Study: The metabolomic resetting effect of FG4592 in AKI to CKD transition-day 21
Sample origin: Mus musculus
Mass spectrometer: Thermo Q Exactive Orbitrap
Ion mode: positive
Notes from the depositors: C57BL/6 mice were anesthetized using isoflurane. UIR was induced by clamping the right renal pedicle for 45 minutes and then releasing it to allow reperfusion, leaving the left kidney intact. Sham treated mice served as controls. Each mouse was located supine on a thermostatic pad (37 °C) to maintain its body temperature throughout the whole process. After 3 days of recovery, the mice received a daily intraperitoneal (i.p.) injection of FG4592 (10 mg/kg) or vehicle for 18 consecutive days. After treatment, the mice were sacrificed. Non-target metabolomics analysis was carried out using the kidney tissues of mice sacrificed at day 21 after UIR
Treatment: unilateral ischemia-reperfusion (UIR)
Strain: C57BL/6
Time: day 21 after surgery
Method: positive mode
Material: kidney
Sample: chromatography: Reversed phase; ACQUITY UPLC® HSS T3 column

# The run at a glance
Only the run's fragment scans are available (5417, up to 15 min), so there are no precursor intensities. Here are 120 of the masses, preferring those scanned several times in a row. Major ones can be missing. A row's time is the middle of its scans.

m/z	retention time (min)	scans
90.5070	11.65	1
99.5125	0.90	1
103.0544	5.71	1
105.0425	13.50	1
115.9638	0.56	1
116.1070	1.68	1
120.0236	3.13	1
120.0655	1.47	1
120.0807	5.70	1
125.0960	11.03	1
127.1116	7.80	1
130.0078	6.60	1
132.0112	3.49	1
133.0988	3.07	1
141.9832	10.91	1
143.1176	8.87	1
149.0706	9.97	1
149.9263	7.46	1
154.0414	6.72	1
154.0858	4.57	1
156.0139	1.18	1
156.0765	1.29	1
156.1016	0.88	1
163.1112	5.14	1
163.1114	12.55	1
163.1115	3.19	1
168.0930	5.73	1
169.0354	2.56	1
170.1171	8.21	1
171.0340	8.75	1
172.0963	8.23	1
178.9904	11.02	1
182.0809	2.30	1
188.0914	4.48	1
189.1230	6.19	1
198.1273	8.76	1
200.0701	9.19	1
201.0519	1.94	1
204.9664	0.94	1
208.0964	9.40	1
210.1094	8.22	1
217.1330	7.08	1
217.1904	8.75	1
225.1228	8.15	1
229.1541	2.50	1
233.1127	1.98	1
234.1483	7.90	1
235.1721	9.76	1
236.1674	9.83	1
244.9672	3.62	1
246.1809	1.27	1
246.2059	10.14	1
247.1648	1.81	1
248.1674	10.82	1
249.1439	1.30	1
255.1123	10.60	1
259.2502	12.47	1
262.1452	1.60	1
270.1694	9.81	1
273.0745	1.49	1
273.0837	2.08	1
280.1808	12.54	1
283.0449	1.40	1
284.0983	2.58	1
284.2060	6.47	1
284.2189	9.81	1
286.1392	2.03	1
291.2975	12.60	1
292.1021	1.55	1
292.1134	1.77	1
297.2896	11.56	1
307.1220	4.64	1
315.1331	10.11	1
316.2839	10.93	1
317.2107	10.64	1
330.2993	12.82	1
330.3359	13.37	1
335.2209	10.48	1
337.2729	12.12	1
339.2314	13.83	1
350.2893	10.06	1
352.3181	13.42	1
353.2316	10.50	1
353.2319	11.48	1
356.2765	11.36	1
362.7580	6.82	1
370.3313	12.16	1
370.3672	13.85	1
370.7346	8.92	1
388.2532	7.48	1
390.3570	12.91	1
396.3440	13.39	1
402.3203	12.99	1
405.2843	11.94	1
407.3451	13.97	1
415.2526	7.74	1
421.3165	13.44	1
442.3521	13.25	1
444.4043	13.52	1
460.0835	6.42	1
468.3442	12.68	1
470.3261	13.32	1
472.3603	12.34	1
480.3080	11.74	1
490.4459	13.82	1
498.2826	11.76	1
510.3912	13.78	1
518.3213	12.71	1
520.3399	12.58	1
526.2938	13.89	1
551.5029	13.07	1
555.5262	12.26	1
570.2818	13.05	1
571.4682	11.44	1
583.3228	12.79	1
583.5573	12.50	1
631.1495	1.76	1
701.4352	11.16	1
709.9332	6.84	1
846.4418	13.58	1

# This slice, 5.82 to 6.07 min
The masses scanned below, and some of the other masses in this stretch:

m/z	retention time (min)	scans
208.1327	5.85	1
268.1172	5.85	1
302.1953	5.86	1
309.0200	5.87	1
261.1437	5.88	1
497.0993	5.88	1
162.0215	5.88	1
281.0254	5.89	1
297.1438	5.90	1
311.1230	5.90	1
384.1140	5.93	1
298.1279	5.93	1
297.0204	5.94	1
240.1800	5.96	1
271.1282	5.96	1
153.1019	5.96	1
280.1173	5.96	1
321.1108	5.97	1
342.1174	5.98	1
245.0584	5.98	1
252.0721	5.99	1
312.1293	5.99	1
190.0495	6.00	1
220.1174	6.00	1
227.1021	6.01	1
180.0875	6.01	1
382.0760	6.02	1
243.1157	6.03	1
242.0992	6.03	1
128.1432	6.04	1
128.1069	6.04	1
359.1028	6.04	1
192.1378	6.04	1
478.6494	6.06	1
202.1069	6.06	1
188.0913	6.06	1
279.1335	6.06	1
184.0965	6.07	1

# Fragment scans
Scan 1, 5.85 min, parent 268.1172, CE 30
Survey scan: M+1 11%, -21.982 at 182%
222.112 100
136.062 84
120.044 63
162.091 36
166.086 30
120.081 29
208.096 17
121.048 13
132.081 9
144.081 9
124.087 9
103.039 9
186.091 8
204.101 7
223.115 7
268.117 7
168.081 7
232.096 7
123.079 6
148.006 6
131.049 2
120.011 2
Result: C13H18NO5+; most likely C13H17NO5 as [M+H]+. No structure assigned. Estimated probability 0.70.
Peaks: 103.039 = C4H7O3+ loss of C9H11NO2; 120.044 = C7H6NO+ loss of C6H12O4; 120.081 = C8H10N+ loss of C5H8O5; 132.081 = C9H10N+ loss of C4H8O5; 136.062 = C4H10NO4+ loss of C9H8O; 144.081 = C10H10N+ loss of C3H8O5; 162.091 = C10H12NO+ loss of C3H6O4; 166.086 = C9H12NO2+ loss of C4H6O3; 168.081 = C12H10N+; 208.096 = C11H14NO3+ loss of C2H4O2; 222.112 = C12H16NO3+ loss of CH2O2; 232.096 = C13H14NO3+ loss of 2 H2O; 268.117 = precursor

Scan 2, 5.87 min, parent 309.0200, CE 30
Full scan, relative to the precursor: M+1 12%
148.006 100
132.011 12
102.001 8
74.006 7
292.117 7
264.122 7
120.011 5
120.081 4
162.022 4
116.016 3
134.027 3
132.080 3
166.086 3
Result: Tentative composition C9H13N2O6S2+. Estimated probability 0.59.
Structure candidates for C9H12N2O6S2 [M+H]+, most likely first: O=C(O)C(S)C(=O)NCC(=O)N1CSCC1C(=O)O (in silico): 13%; none of these: 87%
Peaks: 74.006 = C2H4NS+; 102.001 = C3H4NOS+; 120.011 = C3H6NO2S+ loss of C6H7NO4S; 120.081 = C8H10N+ loss of CH3NO6S2; 132.011 = C4H6NO2S+ loss of C5H7NO4S; 148.006 = C4H6NO3S+ loss of C5H7NO3S

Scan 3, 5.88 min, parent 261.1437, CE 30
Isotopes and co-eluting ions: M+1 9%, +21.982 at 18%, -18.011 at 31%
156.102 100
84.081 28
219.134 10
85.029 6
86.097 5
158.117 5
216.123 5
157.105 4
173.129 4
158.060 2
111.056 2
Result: C11H21N2O5+; most likely C11H20N2O5 as [M+H]+. No structure assigned. Estimated probability 0.96.
Structure candidates for C11H20N2O5 [M+H]+, most likely first: CC(=O)NC(CCCCNC(=O)C(C)O)C(=O)O (in silico): 13%; none of these: 87%
Peaks: 84.081 = C5H10N+ loss of C6H11NO5; 85.029 = C4H5O2+ loss of C7H16N2O3; 86.097 = C5H12N+ loss of C6H9NO5; 156.102 = C8H14NO2+ loss of C3H7NO3; 158.117 = C8H16NO2+ loss of C3H5NO3; 173.129 = C8H17N2O2+ loss of C3H4O3; 216.123 = C10H18NO4+ loss of CH3NO; 219.134 = C9H19N2O4+ loss of C2H2O

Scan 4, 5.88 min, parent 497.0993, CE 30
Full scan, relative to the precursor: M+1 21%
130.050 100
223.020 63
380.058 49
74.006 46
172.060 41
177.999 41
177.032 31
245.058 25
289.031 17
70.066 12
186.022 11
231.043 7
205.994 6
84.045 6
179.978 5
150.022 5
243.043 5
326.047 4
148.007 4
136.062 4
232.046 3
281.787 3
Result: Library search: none. Ranked ion formulas (unconfirmed): C16H25N4O10S2+, score 0.17. Fragments with one fitting formula: 130.050 C5H8NO3+, 84.045 C4H6NO+, 70.066 C4H8N+.

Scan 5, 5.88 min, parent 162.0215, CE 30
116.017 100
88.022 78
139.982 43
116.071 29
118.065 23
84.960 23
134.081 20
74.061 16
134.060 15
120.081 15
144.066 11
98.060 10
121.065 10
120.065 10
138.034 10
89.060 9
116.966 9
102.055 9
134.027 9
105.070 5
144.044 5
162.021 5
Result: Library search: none. Formula: undetermined. Mass differences fit CH2O2 to 116.017, C2H2O3 to 88.022. Fragments with one fitting formula: 102.055 C4H8NO2+, 98.060 C5H8NO+, 74.061 C3H8NO+. The spectrum may be mixed.

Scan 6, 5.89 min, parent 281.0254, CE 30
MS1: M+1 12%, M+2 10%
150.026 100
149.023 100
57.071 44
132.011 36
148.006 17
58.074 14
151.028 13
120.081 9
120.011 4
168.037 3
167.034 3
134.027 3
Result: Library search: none. Formula: undetermined. Fragments with one fitting formula: 57.071 C4H9+.

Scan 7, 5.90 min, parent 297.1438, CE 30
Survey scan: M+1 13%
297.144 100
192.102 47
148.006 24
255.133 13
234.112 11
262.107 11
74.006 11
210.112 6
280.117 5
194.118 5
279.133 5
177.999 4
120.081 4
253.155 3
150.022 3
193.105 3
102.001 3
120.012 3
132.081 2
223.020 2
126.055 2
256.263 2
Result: The ion is C14H21N2O5+. Another ion of the same compound would help confirm this. Estimated probability 0.95.
Peaks: 120.081 = C8H10N+ loss of C6H11NO5; 126.055 = C6H8NO2+ loss of C8H13NO3; 132.081 = C9H10N+ loss of C5H11NO5; 192.102 = C11H14NO2+ loss of C3H7NO3; 194.118 = C11H16NO2+ loss of C3H5NO3; 210.112 = C11H16NO3+ loss of C3H5NO2; 234.112 = C13H16NO3+ loss of CH5NO2; 253.155 = C13H21N2O3+ loss of CO2; 262.107 = C14H16NO4+ loss of H2O + NH3; 279.133 = C14H19N2O4+ loss of H2O; 297.144 = precursor

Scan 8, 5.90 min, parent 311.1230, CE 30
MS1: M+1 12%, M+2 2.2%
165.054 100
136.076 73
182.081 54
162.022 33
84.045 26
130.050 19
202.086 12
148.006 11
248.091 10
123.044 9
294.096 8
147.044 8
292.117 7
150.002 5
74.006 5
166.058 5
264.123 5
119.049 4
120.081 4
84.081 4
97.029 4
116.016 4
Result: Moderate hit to Glutamyltyrosine, NC(CCC(O)=NC(Cc1ccc(O)cc1)C(=O)O)C(=O)O; C14H18N2O6 as [M+H]+. The formula is firmer than the structure.
Peaks: 84.045 = C4H6NO+; 119.049 = C8H7O+ loss of C6H12N2O5; 123.044 = C7H7O2+ loss of C7H12N2O4; 130.050 = C5H8NO3+ loss of C9H11NO3; 136.076 = C8H10NO+ loss of C6H9NO5; 147.044 = C9H7O2+ loss of C5H12N2O4; 165.054 = C9H9O3+ loss of C5H10N2O3; 182.081 = C9H12NO3+ loss of C5H7NO3; 202.086 = C12H12NO2+ loss of C2H7NO4

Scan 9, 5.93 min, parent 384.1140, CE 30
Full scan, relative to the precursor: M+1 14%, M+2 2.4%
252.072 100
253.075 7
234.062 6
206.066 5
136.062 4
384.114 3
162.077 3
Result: C14H17N5O8, seen as [M+H]+. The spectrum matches S-N6-succinyladenosine, O=C(O)CC(Nc1ncnc2c1ncn2C1OC(CO)C(O)C1O)C(=O)O (MSI level 2). No standard was run, so an isomer is possible.
Peaks: 206.066 = C7H12NO6+ loss of C7H6N4O2; 384.114 = precursor

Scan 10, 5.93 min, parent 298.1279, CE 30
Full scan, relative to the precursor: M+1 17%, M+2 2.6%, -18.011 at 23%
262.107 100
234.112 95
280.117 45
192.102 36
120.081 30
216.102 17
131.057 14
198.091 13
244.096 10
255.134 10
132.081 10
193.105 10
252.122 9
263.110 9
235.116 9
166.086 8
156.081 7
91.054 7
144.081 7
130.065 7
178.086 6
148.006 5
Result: C14H20NO6+; most likely C14H19NO6 as [M+H]+. No structure assigned. Estimated probability 0.95. Likely class: Carboxylic acids and derivatives.
Structure candidates for C14H19NO6 [M+H]+, most likely first: O=C(O)C(Cc1ccccc1)NCC1(O)OCC(O)C1O: 24%; O=C(O)C(Cc1ccccc1)NCC(=O)C(O)C(O)CO: 19%; none of these: 57%
Peaks: 91.054 = C7H7+; 120.081 = C8H10N+ loss of C6H10O6; 130.065 = C9H8N+ loss of C5H12O6; 132.081 = C9H10N+ loss of C5H10O6; 144.081 = C10H10N+ loss of C4H10O6; 156.081 = C11H10N+; 166.086 = C9H12NO2+ loss of C5H8O4; 178.086 = C10H12NO2+ loss of C4H8O4; 192.102 = C11H14NO2+ loss of C3H6O4; 198.091 = C13H12NO+; 216.102 = C13H14NO2+; 234.112 = C13H16NO3+ loss of CH2O2 + H2O; 244.096 = C14H14NO3+ loss of 3 H2O; 262.107 = C14H16NO4+ loss of 2 H2O

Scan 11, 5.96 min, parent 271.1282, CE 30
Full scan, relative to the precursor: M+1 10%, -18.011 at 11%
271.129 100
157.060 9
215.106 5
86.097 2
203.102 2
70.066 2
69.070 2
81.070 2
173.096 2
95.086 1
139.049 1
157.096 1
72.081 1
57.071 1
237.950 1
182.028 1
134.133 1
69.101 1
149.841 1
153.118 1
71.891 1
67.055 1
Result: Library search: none. Formula: undetermined. Fragments with one fitting formula: 157.060 C6H9N2O3+, 95.086 C7H11+, 86.097 C5H12N+, 81.070 C6H9+, 72.081 C4H10N+, 70.066 C4H8N+, 69.070 C5H9+, 57.071 C4H9+. Commonly read as 86.097 (leucine or isoleucine immonium), 70.066 (proline immonium), though other structures fit.

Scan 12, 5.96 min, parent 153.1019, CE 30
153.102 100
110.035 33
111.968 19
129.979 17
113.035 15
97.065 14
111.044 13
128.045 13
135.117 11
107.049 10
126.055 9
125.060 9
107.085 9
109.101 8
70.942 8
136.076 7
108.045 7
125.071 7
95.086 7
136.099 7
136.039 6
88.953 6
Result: The ion is C8H13N2O+. Another ion of the same compound would help confirm this. The spectrum may be mixed.

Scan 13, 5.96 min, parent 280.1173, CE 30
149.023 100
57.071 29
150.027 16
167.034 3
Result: The ion is C14H18NO5+. Estimated probability 0.99.
Peaks: 57.071 = C4H9+; 149.023 = C8H5O3+ loss of C6H13NO2

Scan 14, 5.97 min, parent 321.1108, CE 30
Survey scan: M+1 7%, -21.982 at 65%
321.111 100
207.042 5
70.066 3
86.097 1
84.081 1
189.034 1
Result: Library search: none. Formula: undetermined. Fragments with one fitting formula: 86.097 C5H12N+, 84.081 C5H10N+, 70.066 C4H8N+. Commonly read as 86.097 (leucine or isoleucine immonium), 70.066 (proline immonium), though other structures fit.

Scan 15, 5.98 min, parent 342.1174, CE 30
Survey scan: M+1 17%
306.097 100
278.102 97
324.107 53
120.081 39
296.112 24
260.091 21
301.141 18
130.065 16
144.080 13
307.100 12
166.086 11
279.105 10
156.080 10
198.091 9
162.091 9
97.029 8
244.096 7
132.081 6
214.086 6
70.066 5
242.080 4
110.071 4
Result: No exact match. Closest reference: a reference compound, O=CC(NC(Cc1ccccc1)C(=O)O)C(O)C(O)C(O)CO ([M+H]+ 328.1391), shifted by +13.9793 (+O -H2). Likely C15H19NO8, observed as [M+H]+. Treat the relationship as a lead only.
Peaks: 97.029 = C5H5O2+; 120.081 = C8H10N+; 130.065 = C9H8N+; 132.081 = C9H10N+; 144.080 = C10H10N+ loss of C5H10O8; 156.080 = C11H10N+ loss of C4H10O8; 166.086 = C9H12NO2+ loss of C6H8O6; 198.091 = C13H12NO+; 214.086 = C13H12NO2+; 278.102 = C14H16NO5+ loss of CH2O2 + H2O; 296.112 = C14H18NO6+ loss of CH2O2; 306.097 = C15H16NO6+ loss of 2 H2O; 324.107 = C15H18NO7+ loss of H2O

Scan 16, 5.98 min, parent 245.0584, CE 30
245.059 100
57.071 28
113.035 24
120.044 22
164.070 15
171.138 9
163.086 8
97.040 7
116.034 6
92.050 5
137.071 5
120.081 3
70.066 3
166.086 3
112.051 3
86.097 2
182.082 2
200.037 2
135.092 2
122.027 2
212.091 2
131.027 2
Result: C9H13N2O4S+ fits the precursor's mass; [M+H]+ of C9H12N2O4S. Structure not assigned.
Peaks: 57.071 = C4H9+ loss of C5H4N2O4S; 70.066 = C4H8N+ loss of C5H5NO4S; 92.050 = C6H6N+ loss of C3H7NO4S; 97.040 = C4H5N2O+ loss of C5H8O3S; 113.035 = C4H5N2O2+ loss of C5H8O2S; 116.034 = C4H6NO3+ loss of C5H7NOS; 120.044 = C7H6NO+ loss of C2H7NO3S; 120.081 = C8H10N+ loss of CH3NO4S; 122.027 = C3H8NO2S+ loss of C6H5NO2; 131.027 = C4H7N2OS+ loss of C5H6O3; 135.092 = C8H11N2+ loss of CH2O4S; 137.071 = C7H9N2O+ loss of C2H4O3S; 163.086 = C9H11N2O+ loss of H2O3S; 164.070 = C9H10NO2+ loss of H3NO2S; 166.086 = C9H12NO2+ loss of HNO2S; 182.082 = C9H12NO3+ loss of HNOS; 245.059 = precursor

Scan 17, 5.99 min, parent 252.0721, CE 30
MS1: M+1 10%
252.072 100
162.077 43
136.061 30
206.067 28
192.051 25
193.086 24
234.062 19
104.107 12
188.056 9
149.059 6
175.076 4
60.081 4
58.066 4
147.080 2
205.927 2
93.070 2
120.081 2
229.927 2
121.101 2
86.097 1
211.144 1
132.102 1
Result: The ion is C9H10N5O4+. Estimated probability 1.00.
Peaks: 149.059 = C7H7N3O+•; 162.077 = C7H8N5+ loss of C2H2O4; 188.056 = C8H6N5O+ loss of CH2O2 + H2O; 192.051 = C7H6N5O2+ loss of C2H4O2; 206.067 = C8H8N5O2+ loss of CH2O2; 252.072 = precursor

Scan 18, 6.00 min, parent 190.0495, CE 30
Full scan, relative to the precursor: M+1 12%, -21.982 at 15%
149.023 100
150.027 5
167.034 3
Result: Tentative composition C10H8NO3+. Estimated probability 0.57.
Peaks: 149.023 = C8H5O3+ loss of C2H3N

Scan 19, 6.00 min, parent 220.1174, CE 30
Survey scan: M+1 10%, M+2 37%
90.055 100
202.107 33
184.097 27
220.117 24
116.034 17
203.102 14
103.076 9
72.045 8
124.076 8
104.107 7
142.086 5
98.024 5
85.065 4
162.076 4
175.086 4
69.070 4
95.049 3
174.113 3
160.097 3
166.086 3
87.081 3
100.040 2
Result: Level 2: pantothenic acid | C9H17NO5 | [M+H]+ | CC(C)(CO)C(O)C(=O)NCCC(=O)O.
Peaks: 69.070 = C5H9+ loss of C4H9NO5; 72.045 = C3H6NO+ loss of C6H12O4; 85.065 = C5H9O+ loss of C4H9NO4; 87.081 = C5H11O+ loss of C4H7NO4; 90.055 = C3H8NO2+ loss of C6H10O3; 95.049 = C6H7O+; 98.024 = C4H4NO2+; 100.040 = C4H6NO2+ loss of C5H12O3; 103.076 = C5H11O2+ (piece *C(O)C(C)(C)CO); 116.034 = C4H6NO3+ (piece *C(=O)NCCC(=O)O); 124.076 = C7H10NO+; 142.086 = C7H12NO2+ loss of C2H6O3; 160.097 = C7H14NO3+ (piece *CNC(=O)C(O)C(C)(C)CO); 166.086 = C9H12NO2+ loss of 3 H2O; 174.113 = C8H16NO3+ loss of CH2O2; 184.097 = C9H14NO3+ loss of 2 H2O; 202.107 = C9H16NO4+ loss of H2O; 220.117 = precursor

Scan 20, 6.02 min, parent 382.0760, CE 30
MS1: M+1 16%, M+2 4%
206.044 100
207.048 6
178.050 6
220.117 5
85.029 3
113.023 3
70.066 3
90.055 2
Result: C16H16NO10+; most likely C16H15NO10 as [M+H]+. No structure assigned. Estimated probability 0.98.
Peaks: 178.050 = C9H8NO3+; 206.044 = C10H8NO4+ loss of C6H8O6

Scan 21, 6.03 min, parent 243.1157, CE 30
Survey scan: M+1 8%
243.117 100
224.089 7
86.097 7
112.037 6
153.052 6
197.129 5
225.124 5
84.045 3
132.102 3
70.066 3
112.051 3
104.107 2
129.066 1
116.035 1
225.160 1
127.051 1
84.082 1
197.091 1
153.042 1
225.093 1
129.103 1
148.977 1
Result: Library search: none. Formula: undetermined. Fragments with one fitting formula: 132.102 C6H14NO2+, 129.103 C6H13N2O+, 129.066 C5H9N2O2+, 127.051 C5H7N2O2+, 104.107 C5H14NO+, 86.097 C5H12N+, 84.045 C4H6NO+, 70.066 C4H8N+. Commonly read as 104.107 (choline), 86.097 (leucine or isoleucine immonium), 84.045 (glutamate or glutamine fragment), though other structures fit.

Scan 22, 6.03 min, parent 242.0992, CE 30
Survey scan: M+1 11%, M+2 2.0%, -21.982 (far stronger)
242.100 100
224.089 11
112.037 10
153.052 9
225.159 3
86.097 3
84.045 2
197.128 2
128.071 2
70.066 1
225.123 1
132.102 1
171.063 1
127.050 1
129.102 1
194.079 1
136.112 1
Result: Comes out with scan 19, and together they fit one molecule, C9H17NO5, as [M+H]+ there and [M+Na]+ here. C9H17NO5, [M+Na]+: pantothenic acid or an isomer (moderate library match). CC(C)(CO)C(O)C(=O)NCCC(=O)O.
Peaks: 112.037 = C3H7NNaO2+ loss of C6H10O3; 153.052 = C6H10NaO3+ loss of C3H7NO2; 171.063 = C6H12NaO4+ loss of C3H5NO; 194.079 = C8H13NNaO3+ loss of CH4O2; 224.089 = C9H15NNaO4+ loss of H2O; 242.100 = precursor

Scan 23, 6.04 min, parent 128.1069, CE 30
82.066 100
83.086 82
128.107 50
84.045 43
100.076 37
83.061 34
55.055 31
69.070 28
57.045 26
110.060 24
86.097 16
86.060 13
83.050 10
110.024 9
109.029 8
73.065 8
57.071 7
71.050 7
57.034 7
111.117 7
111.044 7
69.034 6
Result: The ion is C7H14NO+. Estimated probability 1.00.
Peaks: 55.055 = C4H7+ loss of C3H7NO; 57.034 = C3H5O+ loss of C4H9N; 57.071 = C4H9+ loss of C3H5NO; 69.034 = C4H5O+ loss of C3H9N; 69.070 = C5H9+ loss of C2H5NO; 71.050 = C4H7O+ loss of C3H7N; 73.065 = C4H9O+ loss of C3H5N; 82.066 = C5H8N+ loss of C2H6O; 83.050 = C5H7O+ loss of C2H7N; 83.086 = C6H11+ loss of CH3NO; 84.045 = C4H6NO+ loss of C3H8; 86.060 = C4H8NO+ loss of C3H6; 86.097 = C5H12N+ loss of C2H2O; 100.076 = C5H10NO+ loss of C2H4; 128.107 = precursor

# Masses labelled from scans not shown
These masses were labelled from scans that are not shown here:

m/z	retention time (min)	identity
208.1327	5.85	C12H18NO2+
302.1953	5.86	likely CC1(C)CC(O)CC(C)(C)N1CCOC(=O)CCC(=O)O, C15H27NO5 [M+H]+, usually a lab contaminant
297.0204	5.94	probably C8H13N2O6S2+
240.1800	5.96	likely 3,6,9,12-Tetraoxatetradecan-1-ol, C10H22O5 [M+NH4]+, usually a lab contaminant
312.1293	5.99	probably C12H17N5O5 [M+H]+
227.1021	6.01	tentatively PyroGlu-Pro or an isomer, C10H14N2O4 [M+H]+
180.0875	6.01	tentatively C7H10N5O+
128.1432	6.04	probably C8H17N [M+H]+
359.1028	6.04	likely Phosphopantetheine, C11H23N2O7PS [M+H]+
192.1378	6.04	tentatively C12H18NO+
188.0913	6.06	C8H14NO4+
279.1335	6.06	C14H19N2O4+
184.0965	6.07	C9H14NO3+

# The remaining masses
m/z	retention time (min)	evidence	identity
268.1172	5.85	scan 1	probably C13H17NO5 [M+H]+
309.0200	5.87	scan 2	tentatively C9H13N2O6S2+
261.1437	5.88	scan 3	probably C11H20N2O5 [M+H]+
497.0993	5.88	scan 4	unknown
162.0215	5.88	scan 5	unknown
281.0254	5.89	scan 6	unknown
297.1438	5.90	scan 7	probably C14H21N2O5+
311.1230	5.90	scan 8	tentatively Glutamyltyrosine or an isomer, C14H18N2O6 [M+H]+
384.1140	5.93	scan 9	putatively S-N6-succinyladenosine, C14H17N5O8 [M+H]+
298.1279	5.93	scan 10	probably C14H19NO6 [M+H]+
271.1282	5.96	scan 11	unknown
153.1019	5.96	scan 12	probably C8H13N2O+ (the spectrum may be mixed)
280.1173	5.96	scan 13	C14H18NO5+
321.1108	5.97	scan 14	unknown
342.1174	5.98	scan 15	probably C15H19NO8 [M+H]+
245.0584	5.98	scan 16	probably C9H12N2O4S [M+H]+
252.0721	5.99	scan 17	C9H10N5O4+
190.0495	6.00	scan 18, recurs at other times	tentatively C10H8NO3+ (perhaps background, or a peak's tail)
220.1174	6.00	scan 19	putatively pantothenic acid, C9H17NO5 [M+H]+
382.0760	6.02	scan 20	probably C16H15NO10 [M+H]+
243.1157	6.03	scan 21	unknown
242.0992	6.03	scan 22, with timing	probably [M+Na]+ of the molecule that gives 220.1174 (putatively pantothenic acid)
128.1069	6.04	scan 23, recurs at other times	C7H14NO+ (perhaps background, or a peak's tail)
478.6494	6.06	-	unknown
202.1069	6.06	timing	probably [M+H-H2O]+ of the molecule that gives 220.1174 (putatively pantothenic acid)

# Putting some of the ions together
- At 6.00 min, 3 masses probably come from one molecule, putatively pantothenic acid (C9H17NO5): 220.1174 [M+H]+, 242.0992 [M+Na]+ and 202.1069 [M+H-H2O]+.